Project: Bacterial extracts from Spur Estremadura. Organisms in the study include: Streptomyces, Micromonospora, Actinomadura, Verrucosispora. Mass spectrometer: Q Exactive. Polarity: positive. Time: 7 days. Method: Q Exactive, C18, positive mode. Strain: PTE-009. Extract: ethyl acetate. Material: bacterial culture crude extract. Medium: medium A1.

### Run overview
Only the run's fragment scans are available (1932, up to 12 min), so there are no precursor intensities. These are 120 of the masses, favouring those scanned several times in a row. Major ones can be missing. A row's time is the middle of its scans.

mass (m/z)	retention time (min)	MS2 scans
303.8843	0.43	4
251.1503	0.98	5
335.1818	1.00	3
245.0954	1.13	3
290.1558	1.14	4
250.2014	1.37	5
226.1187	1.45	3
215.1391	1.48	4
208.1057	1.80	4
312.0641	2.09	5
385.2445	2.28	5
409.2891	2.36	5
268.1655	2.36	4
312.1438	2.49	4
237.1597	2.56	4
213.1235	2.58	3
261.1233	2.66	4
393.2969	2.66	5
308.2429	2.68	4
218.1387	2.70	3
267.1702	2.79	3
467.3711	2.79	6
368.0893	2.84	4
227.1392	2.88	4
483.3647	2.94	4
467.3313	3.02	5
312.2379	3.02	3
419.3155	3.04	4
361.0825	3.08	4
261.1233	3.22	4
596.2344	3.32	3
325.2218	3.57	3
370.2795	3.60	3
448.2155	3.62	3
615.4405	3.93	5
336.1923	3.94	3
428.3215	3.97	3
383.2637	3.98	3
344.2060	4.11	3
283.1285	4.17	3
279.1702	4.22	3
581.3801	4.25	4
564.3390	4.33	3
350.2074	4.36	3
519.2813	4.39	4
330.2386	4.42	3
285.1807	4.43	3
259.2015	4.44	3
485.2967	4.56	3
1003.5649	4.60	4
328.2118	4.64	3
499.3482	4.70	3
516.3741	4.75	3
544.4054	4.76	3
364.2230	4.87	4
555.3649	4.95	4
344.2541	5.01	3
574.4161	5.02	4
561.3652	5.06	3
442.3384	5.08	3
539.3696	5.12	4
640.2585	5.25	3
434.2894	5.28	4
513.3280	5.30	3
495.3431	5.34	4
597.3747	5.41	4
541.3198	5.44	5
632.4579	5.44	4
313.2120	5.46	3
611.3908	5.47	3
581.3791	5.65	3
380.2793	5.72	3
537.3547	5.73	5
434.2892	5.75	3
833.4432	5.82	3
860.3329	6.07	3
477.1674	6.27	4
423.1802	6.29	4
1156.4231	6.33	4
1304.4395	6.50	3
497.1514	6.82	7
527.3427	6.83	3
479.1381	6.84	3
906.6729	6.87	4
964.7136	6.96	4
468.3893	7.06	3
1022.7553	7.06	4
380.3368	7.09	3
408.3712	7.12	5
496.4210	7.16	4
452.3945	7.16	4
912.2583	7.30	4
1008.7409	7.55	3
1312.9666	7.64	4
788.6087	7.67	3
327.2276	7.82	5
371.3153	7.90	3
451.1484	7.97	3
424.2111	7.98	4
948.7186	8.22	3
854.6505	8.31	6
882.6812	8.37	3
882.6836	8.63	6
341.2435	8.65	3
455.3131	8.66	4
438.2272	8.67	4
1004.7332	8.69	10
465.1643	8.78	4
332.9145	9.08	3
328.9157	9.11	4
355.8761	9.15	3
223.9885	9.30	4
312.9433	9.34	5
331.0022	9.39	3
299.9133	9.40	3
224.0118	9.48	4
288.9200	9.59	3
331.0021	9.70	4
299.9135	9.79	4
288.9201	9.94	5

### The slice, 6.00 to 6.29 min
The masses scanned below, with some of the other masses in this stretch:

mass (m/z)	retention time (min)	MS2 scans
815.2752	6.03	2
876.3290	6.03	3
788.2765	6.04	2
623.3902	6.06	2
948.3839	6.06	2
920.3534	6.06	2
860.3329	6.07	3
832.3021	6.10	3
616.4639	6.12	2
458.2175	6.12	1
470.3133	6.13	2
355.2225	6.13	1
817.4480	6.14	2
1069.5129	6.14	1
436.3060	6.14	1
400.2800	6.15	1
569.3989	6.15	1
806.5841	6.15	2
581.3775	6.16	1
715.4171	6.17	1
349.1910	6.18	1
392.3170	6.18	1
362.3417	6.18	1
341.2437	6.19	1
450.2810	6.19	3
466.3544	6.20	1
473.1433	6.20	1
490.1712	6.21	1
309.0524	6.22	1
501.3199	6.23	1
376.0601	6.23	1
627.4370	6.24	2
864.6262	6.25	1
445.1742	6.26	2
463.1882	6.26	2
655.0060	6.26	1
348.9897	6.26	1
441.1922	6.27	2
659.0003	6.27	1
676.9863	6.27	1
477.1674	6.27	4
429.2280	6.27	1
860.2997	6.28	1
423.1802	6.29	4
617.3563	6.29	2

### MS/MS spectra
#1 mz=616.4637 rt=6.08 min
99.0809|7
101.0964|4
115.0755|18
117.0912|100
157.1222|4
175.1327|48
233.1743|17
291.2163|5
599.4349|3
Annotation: Fragments: 291.2163 C15H31O5+, 233.1743 C12H25O4+, 175.1327 C9H19O3+, 117.0912 C6H13O2+, 115.0755 C6H11O2+, 99.0809 C6H11O+. [M+NH4]+ of C30H62O11: PPG (10), CC(O)COC(C)COC(C)COC(C)COC(C)COC(C)COC(C)COC(C)COC(C)COC(C)CO, or an isomer much like it. Likely class: Organooxygen compounds.
Candidates for C30H62O11 [M+NH4]+, with the chance of each: PPG (10), CC(O)COC(C)COC(C)COC(C)COC(C)COC(C)COC(C)COC(C)COC(C)COC(C)CO (0.48); CC(O)COC(C)COC(C)COC(C)COC(C)COCC(C)OCC(C)OCC(C)OCC(C)OCC(C)O (0.10); not listed (0.42)

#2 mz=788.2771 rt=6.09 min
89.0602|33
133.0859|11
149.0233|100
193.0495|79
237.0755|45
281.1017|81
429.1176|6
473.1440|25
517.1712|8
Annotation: C38H46NO17+; most likely C38H42O17 as [M+NH4]+. No structure assigned.

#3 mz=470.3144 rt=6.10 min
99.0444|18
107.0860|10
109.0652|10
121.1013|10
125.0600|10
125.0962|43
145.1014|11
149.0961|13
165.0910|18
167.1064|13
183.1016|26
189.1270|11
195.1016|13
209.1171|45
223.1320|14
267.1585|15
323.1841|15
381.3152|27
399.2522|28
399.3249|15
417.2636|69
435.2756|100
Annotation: Neutral losses: H2O + NH3 to 435.2756. C25H44NO7+; most likely C25H40O7 as [M+NH4]+. No structure assigned.

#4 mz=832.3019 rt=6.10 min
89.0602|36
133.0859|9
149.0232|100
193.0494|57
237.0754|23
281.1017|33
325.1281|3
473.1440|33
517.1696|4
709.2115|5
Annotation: Fragment formulas: 473.1440 C24H25O10+, 193.0494 C10H9O4+, 149.0232 C8H5O3+, 89.0602 C4H9O2+. C40H50NO18+; most likely C40H46O18 as [M+NH4]+. No structure assigned.
Candidates for C40H46O18 [M+NH4]+, with the chance of each: O=C(OCCOCCO)c1ccc(C(=O)OCCOCCOC(=O)c2ccc(C(=O)OCCOCCOC(=O)c3ccc(C(=O)OCCOCCO)cc3)cc2)cc1 (0.10); O=C(OCCOCCO)c1ccccc1C(=O)OCCOCCOC(=O)c1ccccc1C(=O)OCCOCCOC(=O)c1ccccc1C(=O)OCCOCCO (in silico) (0.06); O=C(OCCOCCOCCO)c1ccccc1C(=O)OCCOC(=O)c1ccccc1C(=O)OCCOC(=O)c1ccccc1C(=O)OCCOCCOCCO (in silico) (0.03); not listed (0.81)

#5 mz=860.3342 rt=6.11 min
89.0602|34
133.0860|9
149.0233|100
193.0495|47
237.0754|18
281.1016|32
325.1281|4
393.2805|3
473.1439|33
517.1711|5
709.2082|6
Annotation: Peaks explained: 281.1016 C14H17O6+, 193.0495 C10H9O4+, 149.0233 C8H5O3+, 89.0602 C4H9O2+. Ion formula probably C42H54NO18+.

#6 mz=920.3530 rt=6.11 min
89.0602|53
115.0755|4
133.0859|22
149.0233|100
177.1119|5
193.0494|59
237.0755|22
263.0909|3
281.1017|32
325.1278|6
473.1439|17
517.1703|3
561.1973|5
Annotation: Assigned ions: 193.0494 C10H9O4+, 149.0233 C8H5O3+. C44H58NO20+; most likely C44H54O20 as [M+NH4]+. No structure assigned.

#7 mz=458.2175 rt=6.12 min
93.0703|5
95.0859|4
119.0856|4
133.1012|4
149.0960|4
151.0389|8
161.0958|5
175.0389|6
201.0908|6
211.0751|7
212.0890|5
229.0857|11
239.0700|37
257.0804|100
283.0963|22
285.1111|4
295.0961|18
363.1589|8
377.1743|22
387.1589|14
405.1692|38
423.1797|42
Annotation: Neutral losses: H2O + NH3 to 423.1797. Ion formula probably C25H32NO7+.

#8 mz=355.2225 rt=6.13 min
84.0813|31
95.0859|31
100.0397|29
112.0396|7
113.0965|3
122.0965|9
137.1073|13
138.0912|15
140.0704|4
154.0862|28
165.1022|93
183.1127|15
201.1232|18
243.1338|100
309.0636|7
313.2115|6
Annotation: Fragments with one fitting formula: 84.0813 C5H10N+. Possible markers: 84.0813 (lysine or pipecolate immonium). Candidate ion formulas, none certain: C18H31N2O5+, score 0.17.

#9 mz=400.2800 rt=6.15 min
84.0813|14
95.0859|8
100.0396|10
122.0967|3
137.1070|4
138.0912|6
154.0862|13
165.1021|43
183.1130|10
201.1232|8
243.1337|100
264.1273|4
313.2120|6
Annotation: Fragments with one fitting formula: 84.0813 C5H10N+. Candidate ion formulas, none certain: C20H38N3O5+, score 0.11.

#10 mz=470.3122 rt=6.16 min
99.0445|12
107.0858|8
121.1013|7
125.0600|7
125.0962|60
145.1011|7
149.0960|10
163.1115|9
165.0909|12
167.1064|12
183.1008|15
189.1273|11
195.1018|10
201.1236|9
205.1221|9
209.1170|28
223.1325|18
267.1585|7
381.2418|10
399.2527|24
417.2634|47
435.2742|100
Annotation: Neutral losses: H2O + NH3 to 435.2742. Fragments: 435.2742 C25H39O6+, 417.2634 C25H37O5+, 125.0962 C8H13O+. C25H44NO7+; most likely C25H40O7 as [M+NH4]+. No structure assigned.

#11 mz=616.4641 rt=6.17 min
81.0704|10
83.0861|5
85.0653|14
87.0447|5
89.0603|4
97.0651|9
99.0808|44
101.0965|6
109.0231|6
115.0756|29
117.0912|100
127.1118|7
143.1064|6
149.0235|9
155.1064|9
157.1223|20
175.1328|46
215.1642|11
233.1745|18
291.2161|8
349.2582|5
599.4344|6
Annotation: Fragment formulas: 175.1328 C9H19O3+, 117.0912 C6H13O2+, 99.0808 C6H11O+. Tentatively PPG (10), CC(O)COC(C)COC(C)COC(C)COC(C)COC(C)COC(C)COC(C)COC(C)COC(C)CO or a related isomer (C30H62O11, [M+NH4]+).

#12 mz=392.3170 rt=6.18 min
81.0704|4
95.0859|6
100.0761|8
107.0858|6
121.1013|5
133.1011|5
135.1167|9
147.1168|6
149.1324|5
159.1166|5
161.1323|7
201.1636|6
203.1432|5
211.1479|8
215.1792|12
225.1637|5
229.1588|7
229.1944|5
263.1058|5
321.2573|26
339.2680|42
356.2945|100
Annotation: Precursor ion composition C24H42NO3+; no structure assigned.

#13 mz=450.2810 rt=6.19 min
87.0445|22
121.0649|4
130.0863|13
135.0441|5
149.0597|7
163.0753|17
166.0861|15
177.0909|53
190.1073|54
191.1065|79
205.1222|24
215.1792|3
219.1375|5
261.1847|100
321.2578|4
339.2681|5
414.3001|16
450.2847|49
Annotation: C25H40NO6+; most likely C25H39NO6 as [M+H]+. No structure assigned. This scan alone may not settle the call.

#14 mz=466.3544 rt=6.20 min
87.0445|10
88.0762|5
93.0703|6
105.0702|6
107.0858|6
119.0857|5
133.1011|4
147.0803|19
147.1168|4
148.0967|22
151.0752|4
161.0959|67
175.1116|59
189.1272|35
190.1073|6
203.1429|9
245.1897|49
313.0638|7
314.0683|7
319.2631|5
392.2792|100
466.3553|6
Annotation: Peaks explained: 392.2792 C23H38NO4+, 175.1116 C12H15O+, 161.0959 C11H13O+. Ion formula probably C27H48NO5+.

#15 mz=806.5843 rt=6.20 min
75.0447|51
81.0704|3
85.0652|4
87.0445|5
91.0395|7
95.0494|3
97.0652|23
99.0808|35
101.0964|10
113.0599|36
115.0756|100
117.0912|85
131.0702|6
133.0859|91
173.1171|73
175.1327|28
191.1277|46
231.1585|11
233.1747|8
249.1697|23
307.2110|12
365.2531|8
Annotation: Fragments: 173.1171 C9H17O3+, 133.0859 C6H13O3+, 117.0912 C6H13O2+, 115.0756 C6H11O2+. C39H84NO15+; most likely C39H80O15 as [M+NH4]+. No structure assigned.

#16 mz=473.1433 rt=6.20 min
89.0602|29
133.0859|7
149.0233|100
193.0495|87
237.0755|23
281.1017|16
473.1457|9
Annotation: Tentatively O=C1OCCOCCOC(=O)c2ccccc2C(=O)OCCOCCOC(=O)c2ccccc21 or a related isomer (C24H24O10, [M+H]+).
Candidates for C24H24O10 [M+H]+, with the chance of each: O=C1OCCOCCOC(=O)c2ccccc2C(=O)OCCOCCOC(=O)c2ccccc21 (0.26); O=C1OCCOCCOC(=O)c2ccc(cc2)C(=O)OCCOCCOC(=O)c2ccc1cc2 (0.10); not listed (0.64)

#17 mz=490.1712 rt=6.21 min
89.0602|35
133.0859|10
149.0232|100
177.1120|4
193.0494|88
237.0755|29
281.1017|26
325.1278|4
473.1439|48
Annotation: Comes out with scan 16, and together they fit one molecule, C24H24O10, as [M+H]+ there and [M+NH4]+ here. The ion is then C24H28NO10+.

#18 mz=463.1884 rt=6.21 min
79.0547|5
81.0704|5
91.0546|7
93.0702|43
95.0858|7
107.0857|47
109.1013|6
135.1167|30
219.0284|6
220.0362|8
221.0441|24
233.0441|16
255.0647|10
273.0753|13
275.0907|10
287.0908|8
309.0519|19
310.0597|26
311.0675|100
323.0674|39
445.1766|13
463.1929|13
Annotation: Neutral losses: H2O to 445.1766. Candidate ion formulas, none certain: C24H32O7P+, score 0.51; C26H27N2O6+, score 0.15. The first would be C24H31O7P as [M+H]+.

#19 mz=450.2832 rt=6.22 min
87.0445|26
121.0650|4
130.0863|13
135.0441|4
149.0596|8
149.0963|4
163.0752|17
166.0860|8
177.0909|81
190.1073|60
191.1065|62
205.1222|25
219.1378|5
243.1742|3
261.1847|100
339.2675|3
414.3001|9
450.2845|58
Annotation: C25H40NO6+; most likely C25H39NO6 as [M+H]+. No structure assigned. This scan alone may not settle the call.

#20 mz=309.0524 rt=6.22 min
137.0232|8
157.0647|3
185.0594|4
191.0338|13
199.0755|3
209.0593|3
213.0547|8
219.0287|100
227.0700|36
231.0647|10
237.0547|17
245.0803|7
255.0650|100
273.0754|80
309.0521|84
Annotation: Neutral losses: HCl to 273.0754. Assigned ions: 273.0754 C15H13O5+, 255.0650 C15H11O4+, 219.0287 C11H7O5+. Tentatively 3-chloro-6,8-dihydroxy-8-alpha-lapachone, CC1(C)OC2=C(CC1Cl)C(=O)c1c(O)cc(O)cc1C2=O or a related isomer (C15H13ClO5, [M+H]+).
Candidates for C15H13ClO5 [M+H]+, with the chance of each: 3-chloro-6,8-dihydroxy-8-alpha-lapachone, CC1(C)OC2=C(CC1Cl)C(=O)c1c(O)cc(O)cc1C2=O (0.19); CC1(Cl)CC2=C(CC1O)C(=O)c1c(O)ccc(O)c1C2=O (0.03); not listed (0.78)

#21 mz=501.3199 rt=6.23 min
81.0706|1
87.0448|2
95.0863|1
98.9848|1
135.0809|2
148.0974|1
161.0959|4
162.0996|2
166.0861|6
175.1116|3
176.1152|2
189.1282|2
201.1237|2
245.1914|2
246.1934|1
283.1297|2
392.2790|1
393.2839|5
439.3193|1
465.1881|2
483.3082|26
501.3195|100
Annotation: Neutral losses: H2O to 483.3082. Fragments with one fitting formula: 87.0448 C4H7O2+, 81.0706 C6H9+. Candidate ion formulas, none certain: C25H45N2O8+, score 0.23.

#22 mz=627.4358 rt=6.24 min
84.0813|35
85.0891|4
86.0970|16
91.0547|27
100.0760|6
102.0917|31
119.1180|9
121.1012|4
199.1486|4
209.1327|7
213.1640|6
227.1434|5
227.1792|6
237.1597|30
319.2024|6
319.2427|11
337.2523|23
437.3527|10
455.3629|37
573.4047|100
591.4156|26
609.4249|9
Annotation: Fragments: 573.4047 C37H53N2O3+, 84.0813 C5H10N+. Ion formula C37H59N2O6+; adduct and structure open.

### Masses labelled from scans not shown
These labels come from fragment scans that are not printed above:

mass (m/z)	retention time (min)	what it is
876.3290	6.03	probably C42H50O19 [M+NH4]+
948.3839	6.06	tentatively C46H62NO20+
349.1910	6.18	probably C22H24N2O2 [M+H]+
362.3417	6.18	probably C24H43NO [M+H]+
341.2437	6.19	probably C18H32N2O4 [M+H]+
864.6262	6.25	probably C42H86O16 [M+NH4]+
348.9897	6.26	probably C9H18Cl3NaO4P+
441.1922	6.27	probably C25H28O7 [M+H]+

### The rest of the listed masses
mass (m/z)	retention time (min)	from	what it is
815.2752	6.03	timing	probably [M+H]+ of the molecule that gives 832.3021 (C40H46O18)
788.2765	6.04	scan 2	probably C38H42O17 [M+NH4]+
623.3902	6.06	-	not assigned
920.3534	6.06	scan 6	probably C44H54O20 [M+NH4]+
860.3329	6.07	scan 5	tentatively C42H54NO18+
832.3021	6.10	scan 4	probably C40H46O18 [M+NH4]+
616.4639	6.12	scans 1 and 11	PPG (10) or an isomer, C30H62O11 [M+NH4]+, usually a lab contaminant
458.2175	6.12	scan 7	tentatively C25H32NO7+
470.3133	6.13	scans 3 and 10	probably C25H40O7 [M+NH4]+
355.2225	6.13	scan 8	not assigned
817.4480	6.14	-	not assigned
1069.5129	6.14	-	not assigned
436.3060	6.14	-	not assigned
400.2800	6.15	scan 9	not assigned
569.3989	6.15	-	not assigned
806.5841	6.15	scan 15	probably C39H80O15 [M+NH4]+
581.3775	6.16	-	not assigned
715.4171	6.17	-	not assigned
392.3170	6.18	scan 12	C24H42NO3+
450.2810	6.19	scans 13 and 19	probably C25H39NO6 [M+H]+
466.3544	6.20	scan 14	tentatively C27H48NO5+
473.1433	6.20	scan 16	tentatively O=C1OCCOCCOC(=O)c2ccccc2C(=O)OCCOCCOC(=O)c2ccccc21 or an isomer, C24H24O10 [M+H]+, usually a lab contaminant
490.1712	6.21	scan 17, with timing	probably [M+NH4]+ of the molecule that gives 473.1433 (C24H24O10), usually a lab contaminant
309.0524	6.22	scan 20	tentatively 3-chloro-6,8-dihydroxy-8-alpha-lapachone or an isomer, C15H13ClO5 [M+H]+
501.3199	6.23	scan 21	not assigned
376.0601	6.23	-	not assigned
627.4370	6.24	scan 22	C37H59N2O6+
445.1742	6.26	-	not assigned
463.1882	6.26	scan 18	not assigned
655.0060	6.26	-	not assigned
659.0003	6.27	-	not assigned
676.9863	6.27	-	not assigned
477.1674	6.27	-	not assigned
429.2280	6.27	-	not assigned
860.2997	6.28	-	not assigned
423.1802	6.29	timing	probably [M+H-H2O]+ of the molecule that gives 441.1922 (C25H28O7)
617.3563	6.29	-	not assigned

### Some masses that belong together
- At 6.10 min, 2 masses probably come from one molecule, C40H46O18: 832.3021 [M+NH4]+ and 815.2752 [M+H]+.
- At 6.20 min, 2 masses probably come from one molecule, tentatively O=C1OCCOCCOC(=O)c2ccccc2C(=O)OCCOCCOC(=O)c2ccccc21 or an isomer (C24H24O10), usually a lab contaminant: 473.1433 [M+H]+ and 490.1712 [M+NH4]+.
- At 6.27 min, 2 masses probably come from one molecule, C25H28O7: 441.1922 [M+H]+ and 423.1802 [M+H-H2O]+.